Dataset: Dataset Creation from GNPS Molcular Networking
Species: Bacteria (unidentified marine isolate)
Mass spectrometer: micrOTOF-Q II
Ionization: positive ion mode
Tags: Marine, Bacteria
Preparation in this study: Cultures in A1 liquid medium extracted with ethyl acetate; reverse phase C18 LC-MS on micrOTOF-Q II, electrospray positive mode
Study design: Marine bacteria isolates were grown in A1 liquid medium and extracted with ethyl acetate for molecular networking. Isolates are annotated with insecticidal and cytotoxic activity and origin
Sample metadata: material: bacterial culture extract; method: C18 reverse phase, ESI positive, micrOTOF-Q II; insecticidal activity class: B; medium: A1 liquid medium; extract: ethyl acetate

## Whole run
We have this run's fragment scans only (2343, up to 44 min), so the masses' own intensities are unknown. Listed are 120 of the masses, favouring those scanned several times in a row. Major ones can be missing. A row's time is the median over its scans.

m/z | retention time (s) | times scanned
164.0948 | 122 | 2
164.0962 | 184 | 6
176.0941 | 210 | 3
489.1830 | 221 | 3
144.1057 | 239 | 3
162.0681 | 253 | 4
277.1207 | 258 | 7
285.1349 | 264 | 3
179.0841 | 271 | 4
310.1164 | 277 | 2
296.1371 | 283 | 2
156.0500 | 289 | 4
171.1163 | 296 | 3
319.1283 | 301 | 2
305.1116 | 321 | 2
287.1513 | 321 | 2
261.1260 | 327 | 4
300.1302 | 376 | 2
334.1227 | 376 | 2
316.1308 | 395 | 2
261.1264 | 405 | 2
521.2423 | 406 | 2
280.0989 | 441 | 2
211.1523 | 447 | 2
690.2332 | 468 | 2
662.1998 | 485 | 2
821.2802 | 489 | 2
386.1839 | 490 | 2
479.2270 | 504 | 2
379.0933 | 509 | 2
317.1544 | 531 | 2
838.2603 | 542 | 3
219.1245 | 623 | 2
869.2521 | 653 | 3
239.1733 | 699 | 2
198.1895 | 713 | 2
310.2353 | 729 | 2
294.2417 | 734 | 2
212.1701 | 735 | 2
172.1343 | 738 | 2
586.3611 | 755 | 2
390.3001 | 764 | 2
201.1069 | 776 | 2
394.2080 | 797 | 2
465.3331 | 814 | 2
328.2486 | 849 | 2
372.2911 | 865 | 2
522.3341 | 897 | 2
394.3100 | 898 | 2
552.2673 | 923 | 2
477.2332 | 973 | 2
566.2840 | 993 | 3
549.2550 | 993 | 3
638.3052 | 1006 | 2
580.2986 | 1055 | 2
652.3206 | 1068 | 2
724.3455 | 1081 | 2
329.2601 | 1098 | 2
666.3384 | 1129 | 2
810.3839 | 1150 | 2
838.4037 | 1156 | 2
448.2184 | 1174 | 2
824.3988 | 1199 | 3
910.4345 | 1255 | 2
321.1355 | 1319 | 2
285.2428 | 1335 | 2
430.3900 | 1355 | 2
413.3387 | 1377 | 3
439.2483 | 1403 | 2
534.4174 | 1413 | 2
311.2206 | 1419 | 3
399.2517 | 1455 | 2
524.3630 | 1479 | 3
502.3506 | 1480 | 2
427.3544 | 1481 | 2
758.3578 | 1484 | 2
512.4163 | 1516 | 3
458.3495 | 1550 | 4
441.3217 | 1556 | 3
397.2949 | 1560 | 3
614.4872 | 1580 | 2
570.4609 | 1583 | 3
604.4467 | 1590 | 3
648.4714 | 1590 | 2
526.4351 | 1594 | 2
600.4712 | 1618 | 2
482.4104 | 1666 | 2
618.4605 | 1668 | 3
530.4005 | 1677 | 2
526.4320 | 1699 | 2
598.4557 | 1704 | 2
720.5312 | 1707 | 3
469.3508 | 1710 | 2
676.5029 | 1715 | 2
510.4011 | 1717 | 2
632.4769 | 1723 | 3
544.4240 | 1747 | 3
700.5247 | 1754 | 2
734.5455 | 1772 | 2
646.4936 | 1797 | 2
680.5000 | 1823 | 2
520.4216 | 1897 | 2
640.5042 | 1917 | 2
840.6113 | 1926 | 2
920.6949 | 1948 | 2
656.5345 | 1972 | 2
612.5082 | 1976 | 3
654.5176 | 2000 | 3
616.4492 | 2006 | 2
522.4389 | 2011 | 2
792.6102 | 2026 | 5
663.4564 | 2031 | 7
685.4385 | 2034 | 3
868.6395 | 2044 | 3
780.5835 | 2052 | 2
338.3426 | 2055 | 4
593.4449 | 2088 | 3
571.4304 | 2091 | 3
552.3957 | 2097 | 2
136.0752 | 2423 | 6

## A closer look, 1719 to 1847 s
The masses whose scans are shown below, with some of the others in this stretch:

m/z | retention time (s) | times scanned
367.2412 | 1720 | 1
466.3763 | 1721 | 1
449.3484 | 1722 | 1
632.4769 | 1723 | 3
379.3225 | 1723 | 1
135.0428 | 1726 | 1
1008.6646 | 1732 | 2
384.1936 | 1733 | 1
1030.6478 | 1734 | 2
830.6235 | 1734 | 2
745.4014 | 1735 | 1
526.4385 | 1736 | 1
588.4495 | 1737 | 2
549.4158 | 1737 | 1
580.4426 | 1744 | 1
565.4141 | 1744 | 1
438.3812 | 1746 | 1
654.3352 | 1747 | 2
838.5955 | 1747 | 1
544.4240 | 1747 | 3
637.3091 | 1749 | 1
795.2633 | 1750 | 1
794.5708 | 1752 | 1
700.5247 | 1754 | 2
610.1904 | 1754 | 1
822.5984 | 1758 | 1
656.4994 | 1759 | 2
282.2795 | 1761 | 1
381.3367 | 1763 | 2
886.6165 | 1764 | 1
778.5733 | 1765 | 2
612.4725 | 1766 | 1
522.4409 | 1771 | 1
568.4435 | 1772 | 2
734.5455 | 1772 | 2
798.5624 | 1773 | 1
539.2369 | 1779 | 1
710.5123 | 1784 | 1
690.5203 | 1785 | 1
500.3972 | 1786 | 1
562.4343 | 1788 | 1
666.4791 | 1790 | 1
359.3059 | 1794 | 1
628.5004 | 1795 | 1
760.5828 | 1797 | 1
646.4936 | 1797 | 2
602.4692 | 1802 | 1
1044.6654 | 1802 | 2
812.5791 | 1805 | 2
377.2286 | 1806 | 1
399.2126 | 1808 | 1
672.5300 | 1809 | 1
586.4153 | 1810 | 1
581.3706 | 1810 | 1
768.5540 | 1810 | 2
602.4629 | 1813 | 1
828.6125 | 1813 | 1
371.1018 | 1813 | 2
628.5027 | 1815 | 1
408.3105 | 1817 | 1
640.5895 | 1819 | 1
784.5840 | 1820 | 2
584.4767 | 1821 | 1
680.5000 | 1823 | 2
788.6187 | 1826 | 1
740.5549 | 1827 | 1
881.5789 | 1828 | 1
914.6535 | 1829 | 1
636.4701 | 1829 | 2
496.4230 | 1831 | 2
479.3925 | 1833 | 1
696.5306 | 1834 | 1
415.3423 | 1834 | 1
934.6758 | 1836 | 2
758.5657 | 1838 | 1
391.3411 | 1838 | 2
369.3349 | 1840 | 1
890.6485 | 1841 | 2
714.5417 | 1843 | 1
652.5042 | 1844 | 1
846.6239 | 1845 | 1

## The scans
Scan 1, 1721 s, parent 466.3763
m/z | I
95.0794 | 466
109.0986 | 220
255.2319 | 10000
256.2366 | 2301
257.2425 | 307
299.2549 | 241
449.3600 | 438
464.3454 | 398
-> [M+NH4]+ of C24H48O7; a weak lead is CCCCCCCCCCCCCC(=O)OCCOCCOCCOCCOCCO or something close to it. Confidence 0.64.
Peak assignments:
  255.2319 = C16H31O2+

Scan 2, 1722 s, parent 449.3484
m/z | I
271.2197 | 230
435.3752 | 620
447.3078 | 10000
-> Composition C24H49O7+; not identified further. This ion alone may not settle the call. Some main peaks are unassigned, so the spectrum may be mixed.

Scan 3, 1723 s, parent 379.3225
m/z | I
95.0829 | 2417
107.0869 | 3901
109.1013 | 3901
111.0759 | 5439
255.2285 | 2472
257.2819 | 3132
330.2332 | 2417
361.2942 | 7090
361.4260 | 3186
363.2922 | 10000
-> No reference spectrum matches. No formula scored well. Low-mass fragments fit 109.1013 C8H13+, 107.0869 C8H11+.

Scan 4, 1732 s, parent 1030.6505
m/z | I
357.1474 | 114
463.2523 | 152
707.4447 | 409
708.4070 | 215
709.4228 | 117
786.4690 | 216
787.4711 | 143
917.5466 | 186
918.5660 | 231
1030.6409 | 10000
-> Tentative composition C51H89N7NaO13+. This ion alone may not settle the call. Confidence 0.65.

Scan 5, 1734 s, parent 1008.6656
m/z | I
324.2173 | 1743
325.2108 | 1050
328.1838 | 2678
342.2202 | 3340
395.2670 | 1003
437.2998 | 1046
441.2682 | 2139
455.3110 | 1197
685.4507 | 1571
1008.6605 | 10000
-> Ion C51H90N7O13+, likely [M+H]+ of C51H89N7O13; structure open. Confidence 0.93.
Candidates for C51H89N7O13 [M+H]+, with the chance of each:
  Surfactin A, CC(C)CCCCCCCC1CC(=O)NC(CCC(=O)O)C(=O)NC(CC(C)C)C(=O)NC(CC(C)C)C(=O)NC(C(C)C)C(=O)NC(CC(=O)O)C(=O)NC(CC(C)C)C(=O)NC(CC(C)C)C(=O)O1, p=9%
  CCC(C)C1NC(=O)C(CC(C)C)NC(=O)C(CC(=O)O)NC(=O)C(C(C)C)NC(=O)C(CC(C)C)NC(=O)C(CC(C)C)NC(=O)C(CCC(=O)O)NC(=O)CC(CCCCCCCC(C)C)OC1=O, p=3%
  none of these, p=88%

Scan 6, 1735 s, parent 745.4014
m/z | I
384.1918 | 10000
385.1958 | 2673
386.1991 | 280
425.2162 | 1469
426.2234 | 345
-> Composition C48H54N2NaO4+; not identified further. Confidence 0.92.

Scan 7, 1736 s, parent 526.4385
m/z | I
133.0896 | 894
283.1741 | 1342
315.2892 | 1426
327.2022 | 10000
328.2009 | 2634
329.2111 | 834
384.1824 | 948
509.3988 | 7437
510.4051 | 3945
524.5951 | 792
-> Ion C27H60NO8+, likely [M+NH4]+ of C27H56O8; structure open. A better scan would help confirm this. Confidence 0.71.
Candidates for C27H56O8 [M+NH4]+, with the chance of each:
  CCCCCCCCCCCCCOCCOCCOCCOCCOCCOCCOCCO, p=14%
  CC(C)CCCCCCCCCCOCCOCCOCCOCCOCCOCCOCCO, p=5%
  none of these, p=81%
Peak assignments:
  509.3988 = C27H57O8+
  327.2022 = C14H31O8+
  283.1741 = C12H27O7+

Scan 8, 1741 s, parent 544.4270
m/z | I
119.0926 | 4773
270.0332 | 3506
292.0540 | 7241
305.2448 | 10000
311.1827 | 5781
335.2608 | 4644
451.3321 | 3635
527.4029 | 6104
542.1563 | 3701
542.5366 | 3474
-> Tentative composition C30H58NO7+. A better scan would help confirm this. Some main peaks are unassigned, so the spectrum may be mixed.

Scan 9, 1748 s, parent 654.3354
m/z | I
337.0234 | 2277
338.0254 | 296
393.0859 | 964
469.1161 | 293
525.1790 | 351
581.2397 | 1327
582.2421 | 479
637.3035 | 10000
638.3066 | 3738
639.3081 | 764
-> Tentatively CC(C)(C)c1ccc(OP2(=O)OCC3(CO2)COP(=O)(Oc2ccc(C(C)(C)C)cc2C(C)(C)C)OC3)c(C(C)(C)C)c1 (C33H50O8P2, [M+NH4]+). Confidence 0.60.
Candidates for C33H50O8P2 [M+NH4]+, with the chance of each:
  CC(C)(C)c1ccc(OP2(=O)OCC3(CO2)COP(=O)(Oc2ccc(C(C)(C)C)cc2C(C)(C)C)OC3)c(C(C)(C)C)c1, p=60%
  none of these, p=40%
Peak assignments:
  637.3035 = C33H51O8P2+
  581.2397 = C29H43O8P2+
  393.0859 = C15H23O8P2+

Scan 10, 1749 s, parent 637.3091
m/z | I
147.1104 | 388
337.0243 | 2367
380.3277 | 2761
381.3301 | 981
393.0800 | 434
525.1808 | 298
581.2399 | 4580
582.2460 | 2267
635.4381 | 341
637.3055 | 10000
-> Appears at about the same time as scan 9, and the two masses fit one molecule, C33H50O8P2, as [M+NH4]+ there and [M+H]+ here. That would make the ion C33H51O8P2+.
Peak assignments:
  637.3055 = precursor
  581.2399 = C29H43O8P2+
  525.1808 = C25H35O8P2+
  393.0800 = C15H23O8P2+

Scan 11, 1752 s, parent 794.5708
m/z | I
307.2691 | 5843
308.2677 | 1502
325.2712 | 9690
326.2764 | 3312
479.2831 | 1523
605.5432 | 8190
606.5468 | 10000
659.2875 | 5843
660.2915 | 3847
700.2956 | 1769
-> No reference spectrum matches. No formula scored well.

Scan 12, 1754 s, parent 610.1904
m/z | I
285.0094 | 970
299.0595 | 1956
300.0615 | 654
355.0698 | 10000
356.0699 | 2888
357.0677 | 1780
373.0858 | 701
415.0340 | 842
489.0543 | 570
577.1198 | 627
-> Reads as siloxane background ion. Confidence 0.95.

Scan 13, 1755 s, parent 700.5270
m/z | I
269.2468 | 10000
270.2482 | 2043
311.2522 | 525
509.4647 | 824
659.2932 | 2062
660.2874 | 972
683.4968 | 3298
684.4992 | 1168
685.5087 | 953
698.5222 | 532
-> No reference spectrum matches. Candidate ion formulas, none certain: C39H75NO7P+, score 0.46. Precursor loses NH3 to 683.4968.

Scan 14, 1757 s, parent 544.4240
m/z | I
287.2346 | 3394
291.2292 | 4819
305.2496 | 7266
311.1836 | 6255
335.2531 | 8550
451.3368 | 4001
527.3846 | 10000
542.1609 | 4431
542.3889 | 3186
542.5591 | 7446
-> Tentative composition C30H58NO7+. A better scan would help confirm this. Some main peaks are unassigned, so the spectrum may be mixed.

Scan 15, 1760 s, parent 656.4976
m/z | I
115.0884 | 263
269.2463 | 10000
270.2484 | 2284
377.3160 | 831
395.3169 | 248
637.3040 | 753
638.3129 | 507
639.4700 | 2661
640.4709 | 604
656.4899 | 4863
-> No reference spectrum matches. Candidate ion formulas, none certain: C37H71NO6P+, score 0.10. Precursor loses NH3 to 639.4700.

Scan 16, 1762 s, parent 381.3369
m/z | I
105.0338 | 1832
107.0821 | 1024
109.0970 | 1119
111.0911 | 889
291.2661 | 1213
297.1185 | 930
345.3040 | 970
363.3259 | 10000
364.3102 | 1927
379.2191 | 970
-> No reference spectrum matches. Candidate ion formulas, none certain: C24H45O3+, score 0.75. Assuming C24H45O3+: assigned ions: 363.3259 C24H43O2+, 291.2661 C20H35O+, 105.0338 C7H5O+. Precursor loses H2O to 363.3259.

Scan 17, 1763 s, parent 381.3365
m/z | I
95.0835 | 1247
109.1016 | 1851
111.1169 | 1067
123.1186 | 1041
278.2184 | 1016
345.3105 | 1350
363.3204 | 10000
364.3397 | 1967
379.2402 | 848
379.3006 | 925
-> Tentative composition C24H45O3+. Confidence 0.60.
Peak assignments:
  363.3204 = C24H43O2+
  345.3105 = C24H41O+
  111.1169 = C8H15+
  109.1016 = C8H13+
  95.0835 = C7H11+

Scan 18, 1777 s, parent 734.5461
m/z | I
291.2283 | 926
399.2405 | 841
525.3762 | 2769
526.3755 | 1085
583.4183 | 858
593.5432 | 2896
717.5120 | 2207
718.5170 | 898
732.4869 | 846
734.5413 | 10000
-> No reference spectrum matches. Candidate ion formulas, none certain: C43H77NO6P+, score 0.11. Precursor loses NH3 to 717.5120.

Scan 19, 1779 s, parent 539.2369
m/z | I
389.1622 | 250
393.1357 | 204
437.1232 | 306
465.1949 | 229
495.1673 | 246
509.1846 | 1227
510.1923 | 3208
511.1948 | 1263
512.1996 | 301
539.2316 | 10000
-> Ion C36H31N2O3+, likely [M+H]+ of C36H30N2O3; structure open. Confidence 0.89.
Candidates for C36H30N2O3 [M+H]+, with the chance of each:
  CCN(c1ccc(C)cc1)c1ccc2c(c1)Oc1cc(C)c(Nc3ccccc3)cc1C21OC(=O)c2ccccc21, p=24%
  CCN(c1ccc2c(c1)Oc1cc(C)c(Nc3ccccc3)cc1C21OC(=O)c2ccccc21)c1ccccc1C, p=18%
  CCN(c1ccccc1)c1ccc2c(c1)Oc1cc(C)c(Nc3ccc(C)cc3)cc1C21OC(=O)c2ccccc21, p=4%
  none of these, p=54%
Peak assignments:
  539.2316 = precursor
  509.1846 = C34H25N2O3+
  495.1673 = C33H23N2O3+
  465.1949 = C33H25N2O+
  437.1232 = C30H17N2O2+
  393.1357 = C29H17N2+
  389.1622 = C27H21N2O+

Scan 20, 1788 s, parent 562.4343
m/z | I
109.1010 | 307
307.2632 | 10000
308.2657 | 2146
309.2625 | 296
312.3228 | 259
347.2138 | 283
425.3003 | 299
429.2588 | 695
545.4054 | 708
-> [M+NH4]+ of C30H56O8; a weak lead is CCCCCC=CCC=CCCCCCCCC(=O)OCCOCCOCCOCCOCCOCCO or something close to it. Confidence 0.65. Likely class: Fatty Acyls.
Peak assignments:
  545.4054 = C30H57O8+
  307.2632 = C20H35O2+

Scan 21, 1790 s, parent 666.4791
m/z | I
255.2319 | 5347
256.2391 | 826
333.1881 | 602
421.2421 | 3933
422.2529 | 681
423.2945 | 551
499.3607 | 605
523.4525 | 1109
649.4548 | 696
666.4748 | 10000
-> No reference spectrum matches. No formula scored well.

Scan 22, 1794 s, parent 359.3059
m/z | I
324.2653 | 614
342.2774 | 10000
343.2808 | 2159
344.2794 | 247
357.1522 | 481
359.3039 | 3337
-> A weak lead: FA 20:5 amide of 1,3-diaminopropane, C23H38N2O, [M+H]+. Confidence 0.76.
Peak assignments:
  359.3039 = precursor
  342.2774 = C23H36NO+
  324.2653 = C23H34N+

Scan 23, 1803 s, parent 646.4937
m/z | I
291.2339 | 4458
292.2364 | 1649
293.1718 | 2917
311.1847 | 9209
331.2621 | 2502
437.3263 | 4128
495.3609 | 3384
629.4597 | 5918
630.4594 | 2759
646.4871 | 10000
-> Tentative composition C35H68NO9+. Confidence 0.63.
Peak assignments:
  646.4871 = precursor
  630.4594 = C34H64NO9+
  629.4597 = C35H65O9+
  331.2621 = C22H35O2+
  311.1847 = C17H27O5+
  293.1718 = C17H25O4+
  291.2339 = C19H31O2+

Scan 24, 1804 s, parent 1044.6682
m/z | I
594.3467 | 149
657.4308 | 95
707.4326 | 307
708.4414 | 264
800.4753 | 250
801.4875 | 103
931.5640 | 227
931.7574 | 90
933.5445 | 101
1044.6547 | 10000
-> Likely Surfactin B, CC(C)CCCCCCCCC1CC(=O)NC(CCC(=O)O)C(=O)NC(CC(C)C)C(=O)NC(CC(C)C)C(=O)NC(C(C)C)C(=O)NC(CC(=O)O)C(=O)NC(CC(C)C)C(=O)NC(CC(C)C)C(=O)O1 or a close isomer (C52H91N7O13, [M+Na]+). A better scan would help confirm this. Confidence 0.74.
Candidates for C52H91N7O13 [M+Na]+, with the chance of each:
  Surfactin B, CC(C)CCCCCCCCC1CC(=O)NC(CCC(=O)O)C(=O)NC(CC(C)C)C(=O)NC(CC(C)C)C(=O)NC(C(C)C)C(=O)NC(CC(=O)O)C(=O)NC(CC(C)C)C(=O)NC(CC(C)C)C(=O)O1, p=13%
  Surfactin, CCCCCCCCCCCC1CC(=O)NC(CCC(=O)O)C(=O)NC(CC(C)C)C(=O)NC(CC(C)C)C(=O)NC(C(C)C)C(=O)NC(CC(=O)O)C(=O)NC(CC(C)C)C(=O)NC(CC(C)C)C(=O)O1, p=3%
  none of these, p=84%

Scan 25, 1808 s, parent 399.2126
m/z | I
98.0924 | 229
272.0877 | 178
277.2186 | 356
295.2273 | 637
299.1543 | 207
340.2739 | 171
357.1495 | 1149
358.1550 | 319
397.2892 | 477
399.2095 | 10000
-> Tentative composition C23H31N2O2S+. A better scan would help confirm this.

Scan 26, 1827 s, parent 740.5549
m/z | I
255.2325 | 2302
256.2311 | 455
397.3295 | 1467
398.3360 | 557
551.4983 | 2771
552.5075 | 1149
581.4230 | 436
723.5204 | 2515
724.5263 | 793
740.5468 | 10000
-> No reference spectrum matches. Candidate ion formulas, none certain: C42H79NO7P+, score 0.12. Precursor loses NH3 to 723.5204.

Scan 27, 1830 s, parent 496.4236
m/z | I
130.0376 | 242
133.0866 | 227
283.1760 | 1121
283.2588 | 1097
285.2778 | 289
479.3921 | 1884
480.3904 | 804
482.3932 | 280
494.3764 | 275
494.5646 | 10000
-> Ion C26H58NO7+, likely [M+NH4]+ of C26H54O7; structure open.

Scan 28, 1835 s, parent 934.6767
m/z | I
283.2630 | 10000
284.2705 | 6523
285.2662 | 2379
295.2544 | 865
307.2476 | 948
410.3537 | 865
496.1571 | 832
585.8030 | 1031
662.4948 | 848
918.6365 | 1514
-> Ion C50H97NO12P+, likely [M+NH4]+ of C50H93O12P; structure open. Confidence 0.75.
Peak assignments:
  918.6365 = C49H93NO12P+
  307.2476 = C16H35O5+
  283.2630 = C18H35O2+

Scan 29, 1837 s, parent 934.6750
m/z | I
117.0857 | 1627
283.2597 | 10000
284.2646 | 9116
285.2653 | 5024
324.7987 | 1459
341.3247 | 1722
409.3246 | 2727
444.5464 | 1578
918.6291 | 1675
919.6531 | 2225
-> Tentative composition C50H97NO12P+. A better scan would help confirm this. Confidence 0.74.
Peak assignments:
  918.6291 = C49H93NO12P+
  283.2597 = C18H35O2+

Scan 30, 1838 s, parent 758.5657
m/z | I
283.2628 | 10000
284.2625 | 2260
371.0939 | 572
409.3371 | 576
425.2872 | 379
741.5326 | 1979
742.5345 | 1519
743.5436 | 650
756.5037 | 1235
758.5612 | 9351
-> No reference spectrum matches. Candidate ion formulas, none certain: C42H81NO8P+, score 0.17. Precursor loses NH3 to 741.5326.

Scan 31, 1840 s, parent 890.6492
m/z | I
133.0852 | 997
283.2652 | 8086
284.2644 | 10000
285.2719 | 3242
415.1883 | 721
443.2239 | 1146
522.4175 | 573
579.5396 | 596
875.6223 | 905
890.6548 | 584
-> [M+NH4]+ of C48H89O11P; a weak lead is CCCCC=CCCCCCCCC(=O)OC(CO)COP(=O)(O)OCC(COC(=O)CCCCCCCCCCCCC)OC(=O)CCCCCCCC=CCCCC or something close to it. Confidence 0.58.
Peak assignments:
  283.2652 = C18H35O2+

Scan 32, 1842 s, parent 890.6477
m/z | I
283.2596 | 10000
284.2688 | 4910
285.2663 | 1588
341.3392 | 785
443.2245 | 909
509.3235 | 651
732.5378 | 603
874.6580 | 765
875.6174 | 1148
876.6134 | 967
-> Ion C48H93NO11P+, likely [M+NH4]+ of C48H89O11P; structure open. Confidence 0.75.
Candidates for C48H89O11P [M+NH4]+, with the chance of each:
  CCCCC=CCCCCCCCC(=O)OCC(COP(=O)(O)OCC(CO)OC(=O)CCCCCCCCCCC)OC(=O)CCCCCCCC=CCCCCCC, p=10%
  CCCCC=CCCCCCCCC(=O)OCC(COP(=O)(O)OCC(CO)OC(=O)CCCCCCCCCCCCC)OC(=O)CCCCCCCC=CCCCC, p=6%
  CCCCC=CCCCCCCCC(=O)OC(CO)COP(=O)(O)OCC(COC(=O)CCCCCCCCCCC)OC(=O)CCCCCCCC=CCCCCCC, p=4%
  CCCCCC=CCC=CCCCCCCCC(=O)OCC(COP(=O)(O)OCC(CO)OC(=O)CCCCCCCCCCC)OC(=O)CCCCCCCCCCC, p=4%
  none of these, p=76%
Peak assignments:
  732.5378 = C36H79NO11P+
  509.3235 = C25H50O8P+
  341.3392 = C22H45O2+
  283.2596 = C18H35O2+

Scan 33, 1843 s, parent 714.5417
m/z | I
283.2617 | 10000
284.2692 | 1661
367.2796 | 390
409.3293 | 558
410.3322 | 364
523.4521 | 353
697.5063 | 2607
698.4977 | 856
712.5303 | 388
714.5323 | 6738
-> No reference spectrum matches. Candidate ion formulas, none certain: C40H77NO7P+, score 0.35. Precursor loses NH3 to 697.5063.

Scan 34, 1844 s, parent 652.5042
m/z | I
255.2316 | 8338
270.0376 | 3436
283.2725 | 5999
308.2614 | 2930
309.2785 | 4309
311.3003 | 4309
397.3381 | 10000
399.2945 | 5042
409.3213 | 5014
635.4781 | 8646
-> Tentative composition C34H70NO10+. This ion alone may not settle the call.

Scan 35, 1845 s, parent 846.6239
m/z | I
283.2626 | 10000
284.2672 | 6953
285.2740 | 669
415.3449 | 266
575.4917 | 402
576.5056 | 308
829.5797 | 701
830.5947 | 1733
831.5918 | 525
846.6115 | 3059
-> [M+NH4]+ of C42H84O15; a weak lead is CCCCCCCCCCCCCCCC(=O)OCCOCCOCCOCCOCCOCCOCCOCCOCCOCCOCCOCCOCCO or something close to it. Confidence 0.67.
Peak assignments:
  846.6115 = precursor
  829.5797 = C42H85O15+
  575.4917 = C33H67O7+
  283.2626 = C18H35O2+

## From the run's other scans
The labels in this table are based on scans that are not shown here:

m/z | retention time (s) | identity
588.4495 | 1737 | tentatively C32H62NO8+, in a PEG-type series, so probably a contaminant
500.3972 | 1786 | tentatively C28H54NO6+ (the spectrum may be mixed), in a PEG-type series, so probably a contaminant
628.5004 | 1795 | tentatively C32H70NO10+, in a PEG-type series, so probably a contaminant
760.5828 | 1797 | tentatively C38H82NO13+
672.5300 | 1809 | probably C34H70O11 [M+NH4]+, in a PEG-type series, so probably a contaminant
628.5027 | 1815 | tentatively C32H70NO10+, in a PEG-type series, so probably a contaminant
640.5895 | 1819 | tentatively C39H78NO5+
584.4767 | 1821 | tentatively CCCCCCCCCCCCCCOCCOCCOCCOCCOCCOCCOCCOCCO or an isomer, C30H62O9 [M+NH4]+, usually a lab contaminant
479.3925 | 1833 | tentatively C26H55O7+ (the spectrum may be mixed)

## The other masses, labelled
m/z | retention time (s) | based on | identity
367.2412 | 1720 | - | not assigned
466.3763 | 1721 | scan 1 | tentatively CCCCCCCCCCCCCC(=O)OCCOCCOCCOCCOCCO or an isomer, C24H48O7 [M+NH4]+, usually a lab contaminant
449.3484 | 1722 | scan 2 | probably C24H49O7+ (the spectrum may be mixed)
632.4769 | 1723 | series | probably an ethoxylated polymer, in a series 44.026 Da apart in neutral mass
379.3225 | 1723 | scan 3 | not assigned
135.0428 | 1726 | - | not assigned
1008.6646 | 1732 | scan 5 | probably C51H89N7O13 [M+H]+
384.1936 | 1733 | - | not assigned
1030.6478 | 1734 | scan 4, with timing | probably [M+Na]+ of the molecule that gives 1008.6646 (C51H89N7O13)
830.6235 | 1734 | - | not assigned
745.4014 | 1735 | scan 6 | C48H54N2NaO4+
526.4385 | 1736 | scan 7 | probably C27H56O8 [M+NH4]+
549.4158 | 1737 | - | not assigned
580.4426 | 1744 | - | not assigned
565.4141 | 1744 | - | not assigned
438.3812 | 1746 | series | probably an ethoxylated polymer, in a series 44.026 Da apart in neutral mass
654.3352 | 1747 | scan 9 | tentatively CC(C)(C)c1ccc(OP2(=O)OCC3(CO2)COP(=O)(Oc2ccc(C(C)(C)C)cc2C(C)(C)C)OC3)c(C(C)(C)C)c1, C33H50O8P2 [M+NH4]+, usually a lab contaminant
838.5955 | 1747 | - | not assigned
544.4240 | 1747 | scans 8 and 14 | tentatively C30H58NO7+ (the spectrum may be mixed), in a PEG-type series, so probably a contaminant
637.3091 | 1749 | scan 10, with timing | probably [M+H]+ of the molecule that gives 654.3352 (C33H50O8P2), usually a lab contaminant
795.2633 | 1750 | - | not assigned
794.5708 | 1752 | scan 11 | not assigned
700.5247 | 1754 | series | probably an ethoxylated polymer, in a series 44.026 Da apart in neutral mass
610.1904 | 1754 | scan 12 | probably a siloxane background ion
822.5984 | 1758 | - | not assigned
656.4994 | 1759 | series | probably an ethoxylated polymer, in a series 44.026 Da apart in neutral mass
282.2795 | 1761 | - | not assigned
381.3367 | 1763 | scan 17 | tentatively C24H45O3+
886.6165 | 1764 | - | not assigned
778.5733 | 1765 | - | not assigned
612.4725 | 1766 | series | probably an ethoxylated polymer, in a series 44.026 Da apart in neutral mass
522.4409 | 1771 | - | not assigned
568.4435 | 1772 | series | probably an ethoxylated polymer, in a series 44.026 Da apart in neutral mass
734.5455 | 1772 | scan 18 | not assigned
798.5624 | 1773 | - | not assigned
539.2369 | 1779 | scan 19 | probably C36H30N2O3 [M+H]+
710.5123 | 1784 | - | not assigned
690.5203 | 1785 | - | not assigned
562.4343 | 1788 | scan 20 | tentatively CCCCCC=CCC=CCCCCCCCC(=O)OCCOCCOCCOCCOCCOCCO or an isomer, C30H56O8 [M+NH4]+, usually a lab contaminant
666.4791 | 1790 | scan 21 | not assigned
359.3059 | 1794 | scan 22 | tentatively FA 20:5 amide of 1,3-diaminopropane, C23H38N2O [M+H]+
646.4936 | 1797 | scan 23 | tentatively C35H68NO9+
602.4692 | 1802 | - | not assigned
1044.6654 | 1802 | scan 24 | likely Surfactin B or an isomer, C52H91N7O13 [M+Na]+
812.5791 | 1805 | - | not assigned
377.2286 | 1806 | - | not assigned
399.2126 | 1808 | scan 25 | tentatively C23H31N2O2S+
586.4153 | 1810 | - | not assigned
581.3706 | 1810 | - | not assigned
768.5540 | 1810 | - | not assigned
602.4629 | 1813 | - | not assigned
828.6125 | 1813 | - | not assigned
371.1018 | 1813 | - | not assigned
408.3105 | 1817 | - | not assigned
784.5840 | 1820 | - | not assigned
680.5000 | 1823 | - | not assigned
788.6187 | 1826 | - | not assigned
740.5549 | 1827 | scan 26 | not assigned
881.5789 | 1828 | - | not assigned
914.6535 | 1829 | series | probably an ethoxylated polymer, in a series 44.026 Da apart in neutral mass
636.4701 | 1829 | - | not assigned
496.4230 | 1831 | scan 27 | probably C26H54O7 [M+NH4]+, in a PEG-type series, so probably a contaminant
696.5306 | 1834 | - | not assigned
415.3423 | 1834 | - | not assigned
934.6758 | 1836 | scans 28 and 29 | probably C50H93O12P [M+NH4]+
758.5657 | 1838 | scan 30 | not assigned
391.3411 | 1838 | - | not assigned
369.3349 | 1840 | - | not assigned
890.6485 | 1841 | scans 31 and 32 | tentatively CCCCC=CCCCCCCCC(=O)OC(CO)COP(=O)(O)OCC(COC(=O)CCCCCCCCCCCCC)OC(=O)CCCCCCCC=CCCCC or an isomer, C48H89O11P [M+NH4]+
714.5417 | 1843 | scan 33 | not assigned
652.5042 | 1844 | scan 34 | tentatively C34H70NO10+
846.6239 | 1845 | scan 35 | tentatively CCCCCCCCCCCCCCCC(=O)OCCOCCOCCOCCOCCOCCOCCOCCOCCOCCOCCOCCOCCO or an isomer, C42H84O15 [M+NH4]+, usually a lab contaminant

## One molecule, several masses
- At 1732 s, 2 masses probably come from one molecule, C51H89N7O13: 1008.6646 [M+H]+ and 1030.6478 [M+Na]+.
- At 1747 s, 2 masses probably come from one molecule, tentatively CC(C)(C)c1ccc(OP2(=O)OCC3(CO2)COP(=O)(Oc2ccc(C(C)(C)C)cc2C(C)(C)C)OC3)c(C(C)(C)C)c1 (C33H50O8P2), usually a lab contaminant: 654.3352 [M+NH4]+ and 637.3091 [M+H]+.